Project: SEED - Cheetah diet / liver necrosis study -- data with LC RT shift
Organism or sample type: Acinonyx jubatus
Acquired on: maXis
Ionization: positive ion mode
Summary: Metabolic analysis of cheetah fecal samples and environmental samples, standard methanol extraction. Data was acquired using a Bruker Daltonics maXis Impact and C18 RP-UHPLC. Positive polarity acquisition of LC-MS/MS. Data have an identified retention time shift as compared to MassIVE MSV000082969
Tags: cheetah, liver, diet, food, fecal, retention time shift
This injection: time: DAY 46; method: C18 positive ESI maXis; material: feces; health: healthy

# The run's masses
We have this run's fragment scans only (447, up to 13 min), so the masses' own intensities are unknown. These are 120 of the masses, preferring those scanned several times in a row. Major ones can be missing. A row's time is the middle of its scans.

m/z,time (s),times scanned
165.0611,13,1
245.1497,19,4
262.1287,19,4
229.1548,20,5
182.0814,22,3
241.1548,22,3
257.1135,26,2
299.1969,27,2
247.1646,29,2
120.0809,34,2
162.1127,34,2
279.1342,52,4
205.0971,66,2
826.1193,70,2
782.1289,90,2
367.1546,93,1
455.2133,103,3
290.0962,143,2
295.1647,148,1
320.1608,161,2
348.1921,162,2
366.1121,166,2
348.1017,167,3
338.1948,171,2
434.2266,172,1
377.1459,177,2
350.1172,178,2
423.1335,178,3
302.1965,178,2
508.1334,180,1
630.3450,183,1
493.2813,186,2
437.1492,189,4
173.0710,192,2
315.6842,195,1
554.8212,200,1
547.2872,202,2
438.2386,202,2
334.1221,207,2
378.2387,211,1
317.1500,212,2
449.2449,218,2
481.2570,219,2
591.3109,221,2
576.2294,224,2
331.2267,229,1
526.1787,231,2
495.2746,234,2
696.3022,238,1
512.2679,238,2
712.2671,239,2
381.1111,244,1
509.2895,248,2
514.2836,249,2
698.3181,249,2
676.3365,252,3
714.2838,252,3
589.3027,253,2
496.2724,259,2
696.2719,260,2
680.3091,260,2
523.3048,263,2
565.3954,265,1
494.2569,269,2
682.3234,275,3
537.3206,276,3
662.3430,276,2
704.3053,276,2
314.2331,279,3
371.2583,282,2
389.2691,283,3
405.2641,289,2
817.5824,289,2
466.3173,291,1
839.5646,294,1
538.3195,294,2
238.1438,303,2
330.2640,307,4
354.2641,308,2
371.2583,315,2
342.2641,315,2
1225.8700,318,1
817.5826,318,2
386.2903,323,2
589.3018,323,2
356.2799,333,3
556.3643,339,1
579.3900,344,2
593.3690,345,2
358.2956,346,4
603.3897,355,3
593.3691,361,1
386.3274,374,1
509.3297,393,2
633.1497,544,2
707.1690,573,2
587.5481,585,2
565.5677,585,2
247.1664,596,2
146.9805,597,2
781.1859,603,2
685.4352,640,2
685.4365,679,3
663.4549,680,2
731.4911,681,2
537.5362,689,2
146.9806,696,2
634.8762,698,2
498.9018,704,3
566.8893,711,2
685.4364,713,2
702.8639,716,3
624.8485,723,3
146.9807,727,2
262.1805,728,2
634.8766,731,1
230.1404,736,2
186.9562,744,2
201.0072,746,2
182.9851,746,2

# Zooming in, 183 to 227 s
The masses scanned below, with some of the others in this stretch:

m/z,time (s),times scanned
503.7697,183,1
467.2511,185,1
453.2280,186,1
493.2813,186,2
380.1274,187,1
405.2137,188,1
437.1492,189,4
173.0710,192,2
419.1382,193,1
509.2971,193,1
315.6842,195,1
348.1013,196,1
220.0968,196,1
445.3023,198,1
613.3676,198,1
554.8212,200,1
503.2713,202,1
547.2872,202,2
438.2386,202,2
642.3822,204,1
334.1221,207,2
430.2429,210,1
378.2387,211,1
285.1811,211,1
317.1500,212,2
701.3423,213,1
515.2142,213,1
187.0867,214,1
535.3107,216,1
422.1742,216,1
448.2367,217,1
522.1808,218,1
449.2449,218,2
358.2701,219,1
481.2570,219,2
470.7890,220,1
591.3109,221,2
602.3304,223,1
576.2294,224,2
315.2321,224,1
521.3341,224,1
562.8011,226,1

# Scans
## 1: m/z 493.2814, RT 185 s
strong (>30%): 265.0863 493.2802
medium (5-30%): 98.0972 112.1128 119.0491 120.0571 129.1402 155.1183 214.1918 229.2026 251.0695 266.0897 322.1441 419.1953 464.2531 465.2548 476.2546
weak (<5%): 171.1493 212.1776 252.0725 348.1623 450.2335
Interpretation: Tentatively O=C1C2c3cc(ccc3OC2c2ccc(O)cc2)C2CC(O)=NCCCN1CCCCNCCCN2 or a related isomer (C28H36N4O4, [M+H]+).
Ranked candidates for C28H36N4O4 [M+H]+:
- O=C1C2c3cc(ccc3OC2c2ccc(O)cc2)C2CC(O)=NCCCN1CCCCNCCCN2: 35%
- O=C1CC2NCCCNCCCCN(CCCN1)C(=O)C=Cc1ccc(O)c(c1)Oc1ccc2cc1: 12%
- O=C1CC2NCCCNCCCCN(CCCN1)C(=O)C1c3c(cccc32)OC1c1ccc(O)cc1: 11%
- O=C1CC2NCCCCNCCCN(CCCN1)C(=O)C1c3cc2ccc3OC1c1ccc(O)cc1: 6%
- something else: 36%
Peaks:
- m/z 493.2802 precursor
- m/z 476.2546 C28H34N3O4+ (loss of NH3)
- m/z 464.2531 C27H34N3O4+ (loss of CH3N)
- m/z 419.1953 C25H27N2O4+ (loss of C3H10N2)
- m/z 322.1441 C20H20NO3+ (loss of C8H17N3O)
- m/z 265.0863 C17H13O3+
- m/z 229.2026 C11H25N4O+
- m/z 214.1918 C11H24N3O+
- m/z 171.1493 C9H19N2O+
- m/z 155.1183 C8H15N2O+
- m/z 119.0491 C8H7O+
- m/z 112.1128 C7H14N+
- m/z 98.0972 C6H12N+

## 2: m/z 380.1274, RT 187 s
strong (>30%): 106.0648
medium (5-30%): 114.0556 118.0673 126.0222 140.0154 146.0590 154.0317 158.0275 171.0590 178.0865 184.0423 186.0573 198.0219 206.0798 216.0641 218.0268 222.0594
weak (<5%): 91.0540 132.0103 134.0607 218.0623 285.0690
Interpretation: Likely formula C17H21N3O5S ([M+H]+, ion C17H22N3O5S+).
Ranked candidates for C17H21N3O5S [M+H]+:
- COC(=O)C(NC(=O)C(N)c1ccccc1)C1NC(C(=O)O)=C(C)CS1 (in silico): 7%
- COC1(NC(=O)C(N)c2ccccc2)C(=O)N2C(C(=O)O)C(C)(C)SC21: 6%
- something else: 87%
Peaks:
- m/z 285.0690 C15H13N2O2S+
- m/z 222.0594 C11H12NO2S+ (loss of C6H10N2O3)
- m/z 218.0268 C11H8NO2S+ (loss of C6H14N2O3)
- m/z 216.0641 C4H14N3O5S+ (loss of C13H8)
- m/z 198.0219 C8H8NO3S+ (loss of C9H14N2O2)
- m/z 184.0423 C8H10NO2S+ (loss of C9H12N2O3)
- m/z 178.0865 C10H12NO2+
- m/z 171.0590 C7H11N2OS+
- m/z 158.0275 C6H8NO2S+
- m/z 154.0317 C7H8NOS+
- m/z 134.0607 C8H8NO+
- m/z 126.0222 C2H8NO3S+
- m/z 114.0556 C5H8NO2+
- m/z 106.0648 C7H8N+
- m/z 91.0540 C7H7+

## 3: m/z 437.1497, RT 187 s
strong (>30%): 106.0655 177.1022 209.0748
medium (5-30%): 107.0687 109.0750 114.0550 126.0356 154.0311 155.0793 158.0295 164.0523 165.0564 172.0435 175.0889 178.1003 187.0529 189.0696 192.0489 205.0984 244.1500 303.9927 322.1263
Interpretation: Low-mass fragments fit 114.0550 C5H8NO2+, 106.0655 C7H8N+.

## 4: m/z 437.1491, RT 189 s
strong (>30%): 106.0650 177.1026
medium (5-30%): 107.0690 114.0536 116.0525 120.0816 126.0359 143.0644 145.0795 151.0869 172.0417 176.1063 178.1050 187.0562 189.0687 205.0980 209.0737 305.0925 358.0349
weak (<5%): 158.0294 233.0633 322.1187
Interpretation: Tentative composition C19H25N4O6S+. Another ion of the same compound would help confirm this.
Peaks:
- m/z 322.1187 C18H16N3O3+
- m/z 233.0633 C13H13O2S+
- m/z 209.0737 C10H13N2OS+
- m/z 205.0980 C11H13N2O2+
- m/z 189.0687 C7H13N2O2S+
- m/z 177.1026 C10H13N2O+
- m/z 176.1063 C11H14NO+
- m/z 172.0417 C5H8N4OS+•
- m/z 151.0869 C8H11N2O+
- m/z 145.0795 C6H13N2S+
- m/z 143.0644 C6H11N2S+
- m/z 120.0816 C8H10N+
- m/z 116.0525 C5H10NS+
- m/z 106.0650 C7H8N+

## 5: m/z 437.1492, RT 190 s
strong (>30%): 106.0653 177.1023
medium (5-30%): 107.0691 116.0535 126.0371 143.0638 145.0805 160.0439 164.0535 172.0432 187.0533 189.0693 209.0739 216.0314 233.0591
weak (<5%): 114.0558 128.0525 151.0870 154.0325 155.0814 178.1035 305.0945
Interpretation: Tentative composition C19H25N4O6S+. Another ion of the same compound would help confirm this.
Peaks:
- m/z 209.0739 C10H13N2OS+
- m/z 187.0533 C7H11N2O2S+
- m/z 177.1023 C10H13N2O+
- m/z 172.0432 C7H10NO2S+
- m/z 164.0535 C9H10NS+
- m/z 154.0325 C7H8NOS+
- m/z 151.0870 C8H11N2O+
- m/z 145.0805 C6H13N2S+
- m/z 143.0638 C6H11N2S+
- m/z 126.0371 C6H8NS+
- m/z 116.0535 C5H10NS+
- m/z 114.0558 C5H8NO2+
- m/z 106.0653 C7H8N+

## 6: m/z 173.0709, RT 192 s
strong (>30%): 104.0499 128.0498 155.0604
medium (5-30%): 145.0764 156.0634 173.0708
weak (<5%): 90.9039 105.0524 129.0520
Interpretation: Likely formula C10H8N2O ([M+H]+, ion C10H9N2O+).
Peaks:
- m/z 173.0708 precursor
- m/z 155.0604 C10H7N2+ (loss of H2O)
- m/z 145.0764 C9H9N2+ (loss of CO)
- m/z 128.0498 C9H6N+ (loss of CH3NO)
- m/z 104.0499 C7H6N+ (loss of C3H3NO)

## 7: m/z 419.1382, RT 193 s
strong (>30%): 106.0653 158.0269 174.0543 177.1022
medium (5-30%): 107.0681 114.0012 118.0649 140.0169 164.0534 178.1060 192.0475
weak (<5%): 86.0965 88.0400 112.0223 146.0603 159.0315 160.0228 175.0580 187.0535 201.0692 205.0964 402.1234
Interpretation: Likely formula C19H22N4O5S ([M+H]+, ion C19H23N4O5S+).
Ranked candidates for C19H22N4O5S [M+H]+:
- CC1=C(C(=O)O)N2C(=O)C(NC(=O)C(NC(=O)C(C)N)c3ccccc3)C2SC1 (in silico): 19%
- something else: 81%
Peaks:
- m/z 192.0475 C10H10NOS+
- m/z 177.1022 C10H13N2O+
- m/z 174.0543 C10H8NO2+
- m/z 164.0534 C9H10NS+
- m/z 158.0269 C6H8NO2S+
- m/z 140.0169 C6H6NOS+
- m/z 118.0649 C8H8N+
- m/z 114.0012 C4H4NOS+
- m/z 106.0653 C7H8N+

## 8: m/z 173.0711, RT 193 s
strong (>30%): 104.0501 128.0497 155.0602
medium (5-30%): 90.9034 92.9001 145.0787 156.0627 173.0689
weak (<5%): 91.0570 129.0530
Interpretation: Likely formula C10H8N2O ([M+H]+, ion C10H9N2O+).
Peaks:
- m/z 155.0602 C10H7N2+ (loss of H2O)
- m/z 128.0497 C9H6N+ (loss of CH3NO)
- m/z 104.0501 C7H6N+ (loss of C3H3NO)

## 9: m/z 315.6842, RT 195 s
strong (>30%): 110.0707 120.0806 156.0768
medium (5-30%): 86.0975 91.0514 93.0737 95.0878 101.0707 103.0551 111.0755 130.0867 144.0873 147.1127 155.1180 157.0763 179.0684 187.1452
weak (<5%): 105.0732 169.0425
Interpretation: Low-mass fragments fit 101.0707 C4H9N2O+.

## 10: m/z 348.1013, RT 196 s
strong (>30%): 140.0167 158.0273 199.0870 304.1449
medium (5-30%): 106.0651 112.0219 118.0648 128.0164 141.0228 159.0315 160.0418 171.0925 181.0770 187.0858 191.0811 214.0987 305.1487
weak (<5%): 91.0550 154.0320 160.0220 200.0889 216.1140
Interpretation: Likely formula C16H17N3O4S ([M+H]+, ion C16H18N3O4S+).
Ranked candidates for C16H17N3O4S [M+H]+:
- CC1=C(C(=O)O)NC(C2NC(=O)C(c3ccccc3)NC2=O)SC1: 16%
- CC1C=C(C(=O)O)N2C(=O)C(NC(=O)CNc3ccccc3)C2S1: 3%
- CC1=CN2C(=O)C(NC(=O)C(N)c3ccccc3)C2SC1C(=O)O: 3%
- something else: 78%
Peaks:
- m/z 216.1140 C12H14N3O+ (loss of C4H4O3S)
- m/z 199.0870 C12H11N2O+ (loss of C4H7NO3S)
- m/z 191.0811 C10H11N2O2+ (loss of C6H7NO2S)
- m/z 187.0858 C11H11N2O+ (loss of C5H7NO3S)
- m/z 171.0925 C11H11N2+ (loss of C5H7NO4S)
- m/z 160.0220 C9H6NS+ (loss of C7H12N2O4)
- m/z 158.0273 C6H8NO2S+ (loss of C10H10N2O2)
- m/z 154.0320 C7H8NOS+ (loss of C9H10N2O3)
- m/z 140.0167 C6H6NOS+
- m/z 128.0164 C5H6NOS+
- m/z 118.0648 C8H8N+
- m/z 112.0219 C5H6NS+
- m/z 106.0651 C7H8N+
- m/z 91.0550 C7H7+

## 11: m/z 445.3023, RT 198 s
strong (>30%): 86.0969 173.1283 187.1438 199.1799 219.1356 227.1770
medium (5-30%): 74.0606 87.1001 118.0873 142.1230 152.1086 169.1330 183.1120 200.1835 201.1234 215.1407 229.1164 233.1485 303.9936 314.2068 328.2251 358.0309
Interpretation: Likely formula C21H40N4O6 ([M+H]+, ion C21H41N4O6+).
Peaks:
- m/z 314.2068 C15H28N3O4+ (loss of C6H13NO2)
- m/z 201.1234 C9H17N2O3+
- m/z 199.1799 C11H23N2O+
- m/z 187.1438 C9H19N2O2+
- m/z 173.1283 C8H17N2O2+
- m/z 169.1330 C9H17N2O+
- m/z 142.1230 C8H16NO+
- m/z 118.0873 C5H12NO2+
- m/z 86.0969 C5H12N+
- m/z 74.0606 C3H8NO+

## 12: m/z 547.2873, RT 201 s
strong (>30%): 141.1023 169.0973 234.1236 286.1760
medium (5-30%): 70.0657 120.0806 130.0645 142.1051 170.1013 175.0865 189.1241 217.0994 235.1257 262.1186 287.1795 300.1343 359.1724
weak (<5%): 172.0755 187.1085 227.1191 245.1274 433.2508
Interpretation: Likely formula C26H38N6O7 ([M+H]+, ion C26H39N6O7+). Likely class: Polypeptides.
Ranked candidates for C26H38N6O7 [M+H]+:
- CC(NC(=O)C1CCCN1C(=O)C(Cc1ccccc1)NC(=O)C(N)CC(N)=O)C(=O)NC(C(=O)O)C(C)C (in silico): 23%
- something else: 77%
Peaks:
- m/z 359.1724 C18H23N4O4+ (loss of C8H16N2O3)
- m/z 300.1343 C16H18N3O3+
- m/z 286.1760 C13H24N3O4+
- m/z 262.1186 C13H16N3O3+
- m/z 234.1236 C12H16N3O2+
- m/z 189.1241 C8H17N2O3+
- m/z 187.1085 C8H15N2O3+
- m/z 175.0865 C10H11N2O+
- m/z 169.0973 C8H13N2O2+
- m/z 141.1023 C7H13N2O+
- m/z 130.0645 C9H8N+
- m/z 120.0806 C8H10N+
- m/z 70.0657 C4H8N+

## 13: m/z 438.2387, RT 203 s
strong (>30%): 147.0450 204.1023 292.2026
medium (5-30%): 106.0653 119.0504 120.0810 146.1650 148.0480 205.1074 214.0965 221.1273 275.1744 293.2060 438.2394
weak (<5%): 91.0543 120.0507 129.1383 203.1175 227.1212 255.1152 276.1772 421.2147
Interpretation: Likely Dicoumaroyl Spermidine, O=C(C=Cc1ccc(O)cc1)NCCCCNCCCNC(=O)C=Cc1ccc(O)cc1 (C25H31N3O4, [M+H]+).
Ranked candidates for C25H31N3O4 [M+H]+:
- Dicoumaroyl Spermidine, O=C(C=Cc1ccc(O)cc1)NCCCCNCCCNC(=O)C=Cc1ccc(O)cc1: 77%
- O=C1CC(c2ccc(O)cc2)NCCCN(C(=O)C=Cc2ccc(O)cc2)CCCCN1: 7%
- something else: 16%
Peaks:
- m/z 438.2394 precursor
- m/z 292.2026 C16H26N3O2+ (loss of C9H6O2)
- m/z 204.1023 C12H14NO2+
- m/z 203.1175 C12H15N2O+
- m/z 147.0450 C9H7O2+ coumaroyl acylium
- m/z 146.1650 C7H20N3+
- m/z 129.1383 C7H17N2+
- m/z 120.0810 C8H10N+
- m/z 106.0653 C7H8N+

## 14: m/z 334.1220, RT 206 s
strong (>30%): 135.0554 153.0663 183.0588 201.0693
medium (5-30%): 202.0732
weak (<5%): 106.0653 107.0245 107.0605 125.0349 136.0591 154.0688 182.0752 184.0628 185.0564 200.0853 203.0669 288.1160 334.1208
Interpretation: Likely formula C16H19N3O3S ([M+H]+, ion C16H20N3O3S+). Likely class: Carboxylic acids and derivatives.
Ranked candidates for C16H19N3O3S [M+H]+:
- CSCCCc1ncc(C(=O)NC(C(=O)O)c2ccccc2)[nH]1 (in silico): 15%
- something else: 85%
Peaks:
- m/z 334.1208 precursor
- m/z 201.0693 C8H13N2O2S+ (loss of C8H7NO)
- m/z 183.0588 C8H11N2OS+ (loss of C8H9NO2)
- m/z 153.0663 C7H9N2O2+ (loss of C9H11NOS)
- m/z 135.0554 C7H7N2O+ (loss of C9H13NO2S)
- m/z 106.0653 C7H8N+

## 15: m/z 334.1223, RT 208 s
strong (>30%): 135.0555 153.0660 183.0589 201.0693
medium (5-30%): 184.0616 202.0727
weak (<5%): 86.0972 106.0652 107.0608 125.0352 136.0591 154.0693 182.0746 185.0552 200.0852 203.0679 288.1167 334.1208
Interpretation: Likely formula C16H19N3O3S ([M+H]+, ion C16H20N3O3S+). Likely class: Carboxylic acids and derivatives.
Ranked candidates for C16H19N3O3S [M+H]+:
- CSCCCc1ncc(C(=O)NC(C(=O)O)c2ccccc2)[nH]1 (in silico): 15%
- something else: 85%
Peaks:
- m/z 334.1208 precursor
- m/z 201.0693 C8H13N2O2S+ (loss of C8H7NO)
- m/z 183.0589 C8H11N2OS+ (loss of C8H9NO2)
- m/z 153.0660 C7H9N2O2+ (loss of C9H11NOS)
- m/z 135.0555 C7H7N2O+ (loss of C9H13NO2S)
- m/z 107.0608 C6H7N2+

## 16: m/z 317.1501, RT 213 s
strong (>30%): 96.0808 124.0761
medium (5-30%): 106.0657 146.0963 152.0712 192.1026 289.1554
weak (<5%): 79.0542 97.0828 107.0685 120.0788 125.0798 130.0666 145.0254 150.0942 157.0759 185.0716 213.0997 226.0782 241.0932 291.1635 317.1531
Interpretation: Likely formula C17H20N2O4 ([M+H]+, ion C17H21N2O4+). Likely class: Carboxylic acids and derivatives.
Peaks:
- m/z 317.1531 precursor
- m/z 289.1554 C16H21N2O3+ (loss of CO)
- m/z 192.1026 C11H14NO2+ (loss of C6H7NO2)
- m/z 152.0712 C8H10NO2+ (loss of C9H11NO2)
- m/z 146.0963 C10H12N+ (loss of C7H9NO4)
- m/z 124.0761 C7H10NO+ (loss of C10H11NO3)
- m/z 106.0657 C7H8N+
- m/z 96.0808 C6H10N+

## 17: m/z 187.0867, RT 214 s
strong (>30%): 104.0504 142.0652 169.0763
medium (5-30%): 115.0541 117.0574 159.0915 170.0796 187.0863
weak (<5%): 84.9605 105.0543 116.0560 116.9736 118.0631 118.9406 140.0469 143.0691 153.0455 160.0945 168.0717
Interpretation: Likely formula C11H10N2O ([M+H]+, ion C11H11N2O+).
Peaks:
- m/z 187.0863 precursor
- m/z 169.0763 C11H9N2+ (loss of H2O)
- m/z 159.0915 C10H11N2+ (loss of CO)
- m/z 142.0652 C10H8N+ (loss of CH3NO)
- m/z 117.0574 C8H7N+•
- m/z 115.0541 C9H7+ (loss of C2H4N2O)
- m/z 104.0504 C7H6N+ (loss of C4H5NO)

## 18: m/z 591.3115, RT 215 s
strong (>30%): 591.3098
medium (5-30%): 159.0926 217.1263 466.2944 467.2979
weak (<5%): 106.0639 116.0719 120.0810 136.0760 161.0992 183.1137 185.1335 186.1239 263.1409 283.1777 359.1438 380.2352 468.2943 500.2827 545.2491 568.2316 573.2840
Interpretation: Low-mass fragments fit 136.0760 C8H10NO+, 120.0810 C8H10N+.

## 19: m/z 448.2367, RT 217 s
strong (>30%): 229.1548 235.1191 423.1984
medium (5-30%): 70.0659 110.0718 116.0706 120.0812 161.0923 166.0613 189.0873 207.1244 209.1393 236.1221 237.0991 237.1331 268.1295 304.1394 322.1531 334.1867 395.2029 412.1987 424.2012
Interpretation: Low-mass fragments fit 161.0923 C6H13N2O3+, 120.0812 C8H10N+, 116.0706 C5H10NO2+.

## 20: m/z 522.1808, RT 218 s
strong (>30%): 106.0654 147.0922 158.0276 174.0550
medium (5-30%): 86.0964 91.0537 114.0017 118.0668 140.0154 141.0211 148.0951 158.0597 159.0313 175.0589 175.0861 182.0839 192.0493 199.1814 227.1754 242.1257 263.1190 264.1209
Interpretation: Low-mass fragments fit 147.0922 C9H11N2+, 106.0654 C7H8N+, 91.0537 C7H7+, 86.0964 C5H12N+.

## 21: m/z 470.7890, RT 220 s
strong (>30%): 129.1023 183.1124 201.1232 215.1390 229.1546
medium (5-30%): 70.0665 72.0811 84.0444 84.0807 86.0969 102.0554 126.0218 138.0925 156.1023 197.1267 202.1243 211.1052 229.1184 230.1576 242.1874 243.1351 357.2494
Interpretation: Low-mass fragments fit 156.1023 C8H14NO2+, 129.1023 C6H13N2O+, 102.0554 C4H8NO2+, 86.0969 C5H12N+, 84.0807 C5H10N+, 84.0444 C4H6NO+, 72.0811 C4H10N+. Commonly read as 86.0969 (leucine or isoleucine immonium), though other structures fit.

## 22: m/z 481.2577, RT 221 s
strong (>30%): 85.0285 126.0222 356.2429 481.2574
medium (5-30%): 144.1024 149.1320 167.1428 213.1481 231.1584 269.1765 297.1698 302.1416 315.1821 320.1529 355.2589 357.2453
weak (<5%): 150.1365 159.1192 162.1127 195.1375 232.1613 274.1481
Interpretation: Likely formula C21H40N2O8S ([M+H]+, ion C21H41N2O8S+). Likely class: Fatty Acyls.
Ranked candidates for C21H40N2O8S [M+H]+:
- C[N+](C)(C)CC(CC(=O)[O-])OC(=O)CCCCCCCCCCC(=O)NCCS(=O)(=O)O (in silico): 22%
- something else: 78%
Peaks:
- m/z 481.2574 precursor
- m/z 356.2429 C19H34NO5+ (loss of C2H7NO3S)
- m/z 355.2589 C19H35N2O4+ (loss of C2H6O4S)
- m/z 320.1529 C14H26NO5S+ (loss of C7H15NO3)
- m/z 302.1416 C14H24NO4S+ (loss of C7H17NO4)
- m/z 297.1698 C16H25O5+
- m/z 231.1584 C12H23O4+
- m/z 213.1481 C12H21O3+
- m/z 167.1428 C11H19O+
- m/z 149.1320 C11H17+
- m/z 144.1024 C7H14NO2+
- m/z 126.0222 C2H8NO3S+
- m/z 85.0285 C4H5O2+

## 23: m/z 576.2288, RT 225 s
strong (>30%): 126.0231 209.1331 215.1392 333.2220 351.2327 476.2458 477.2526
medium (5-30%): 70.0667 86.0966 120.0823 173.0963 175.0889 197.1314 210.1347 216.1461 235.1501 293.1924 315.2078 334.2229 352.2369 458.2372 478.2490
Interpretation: Tentative composition C26H42NO9S2+.
Peaks:
- m/z 477.2526 C23H41O8S+ (loss of C3HNOS)
- m/z 476.2458 C26H38NO5S+
- m/z 351.2327 C24H31O2+
- m/z 333.2220 C24H29O+
- m/z 209.1331 C16H17+
- m/z 173.0963 C12H13O+
- m/z 86.0966 C5H12N+

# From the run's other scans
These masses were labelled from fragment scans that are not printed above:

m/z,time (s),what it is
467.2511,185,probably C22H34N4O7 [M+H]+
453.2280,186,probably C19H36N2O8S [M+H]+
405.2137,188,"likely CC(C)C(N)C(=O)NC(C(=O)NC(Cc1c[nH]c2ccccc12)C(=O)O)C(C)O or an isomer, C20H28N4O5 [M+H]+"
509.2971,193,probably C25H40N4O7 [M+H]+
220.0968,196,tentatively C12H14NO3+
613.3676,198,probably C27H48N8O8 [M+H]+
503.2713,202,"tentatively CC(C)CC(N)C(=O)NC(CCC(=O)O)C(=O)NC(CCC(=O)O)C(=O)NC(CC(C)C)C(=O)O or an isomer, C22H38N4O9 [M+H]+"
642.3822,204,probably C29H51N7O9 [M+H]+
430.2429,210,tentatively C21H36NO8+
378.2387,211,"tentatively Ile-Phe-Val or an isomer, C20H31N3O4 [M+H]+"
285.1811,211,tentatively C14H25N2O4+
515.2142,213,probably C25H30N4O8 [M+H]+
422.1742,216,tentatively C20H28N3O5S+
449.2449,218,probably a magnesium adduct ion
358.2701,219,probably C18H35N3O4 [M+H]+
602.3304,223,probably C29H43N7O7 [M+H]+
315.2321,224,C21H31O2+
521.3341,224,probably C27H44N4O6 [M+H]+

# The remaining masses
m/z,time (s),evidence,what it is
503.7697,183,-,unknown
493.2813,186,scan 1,"tentatively O=C1C2c3cc(ccc3OC2c2ccc(O)cc2)C2CC(O)=NCCCN1CCCCNCCCN2 or an isomer, C28H36N4O4 [M+H]+"
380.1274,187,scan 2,probably C17H21N3O5S [M+H]+
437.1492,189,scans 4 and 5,tentatively C19H25N4O6S+
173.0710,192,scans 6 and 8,probably C10H8N2O [M+H]+
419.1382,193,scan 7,probably C19H22N4O5S [M+H]+
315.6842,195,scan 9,unknown
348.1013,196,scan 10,probably C16H17N3O4S [M+H]+
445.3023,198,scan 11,probably C21H40N4O6 [M+H]+
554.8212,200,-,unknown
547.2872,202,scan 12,probably C26H38N6O7 [M+H]+
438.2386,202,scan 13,"likely Dicoumaroyl Spermidine, C25H31N3O4 [M+H]+"
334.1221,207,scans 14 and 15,probably C16H19N3O3S [M+H]+
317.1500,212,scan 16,probably C17H20N2O4 [M+H]+
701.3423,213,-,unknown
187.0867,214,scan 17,probably C11H10N2O [M+H]+
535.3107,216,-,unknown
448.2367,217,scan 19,unknown
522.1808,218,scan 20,unknown
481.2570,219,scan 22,probably C21H40N2O8S [M+H]+
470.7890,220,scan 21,unknown
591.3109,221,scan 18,unknown
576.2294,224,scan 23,tentatively C26H42NO9S2+
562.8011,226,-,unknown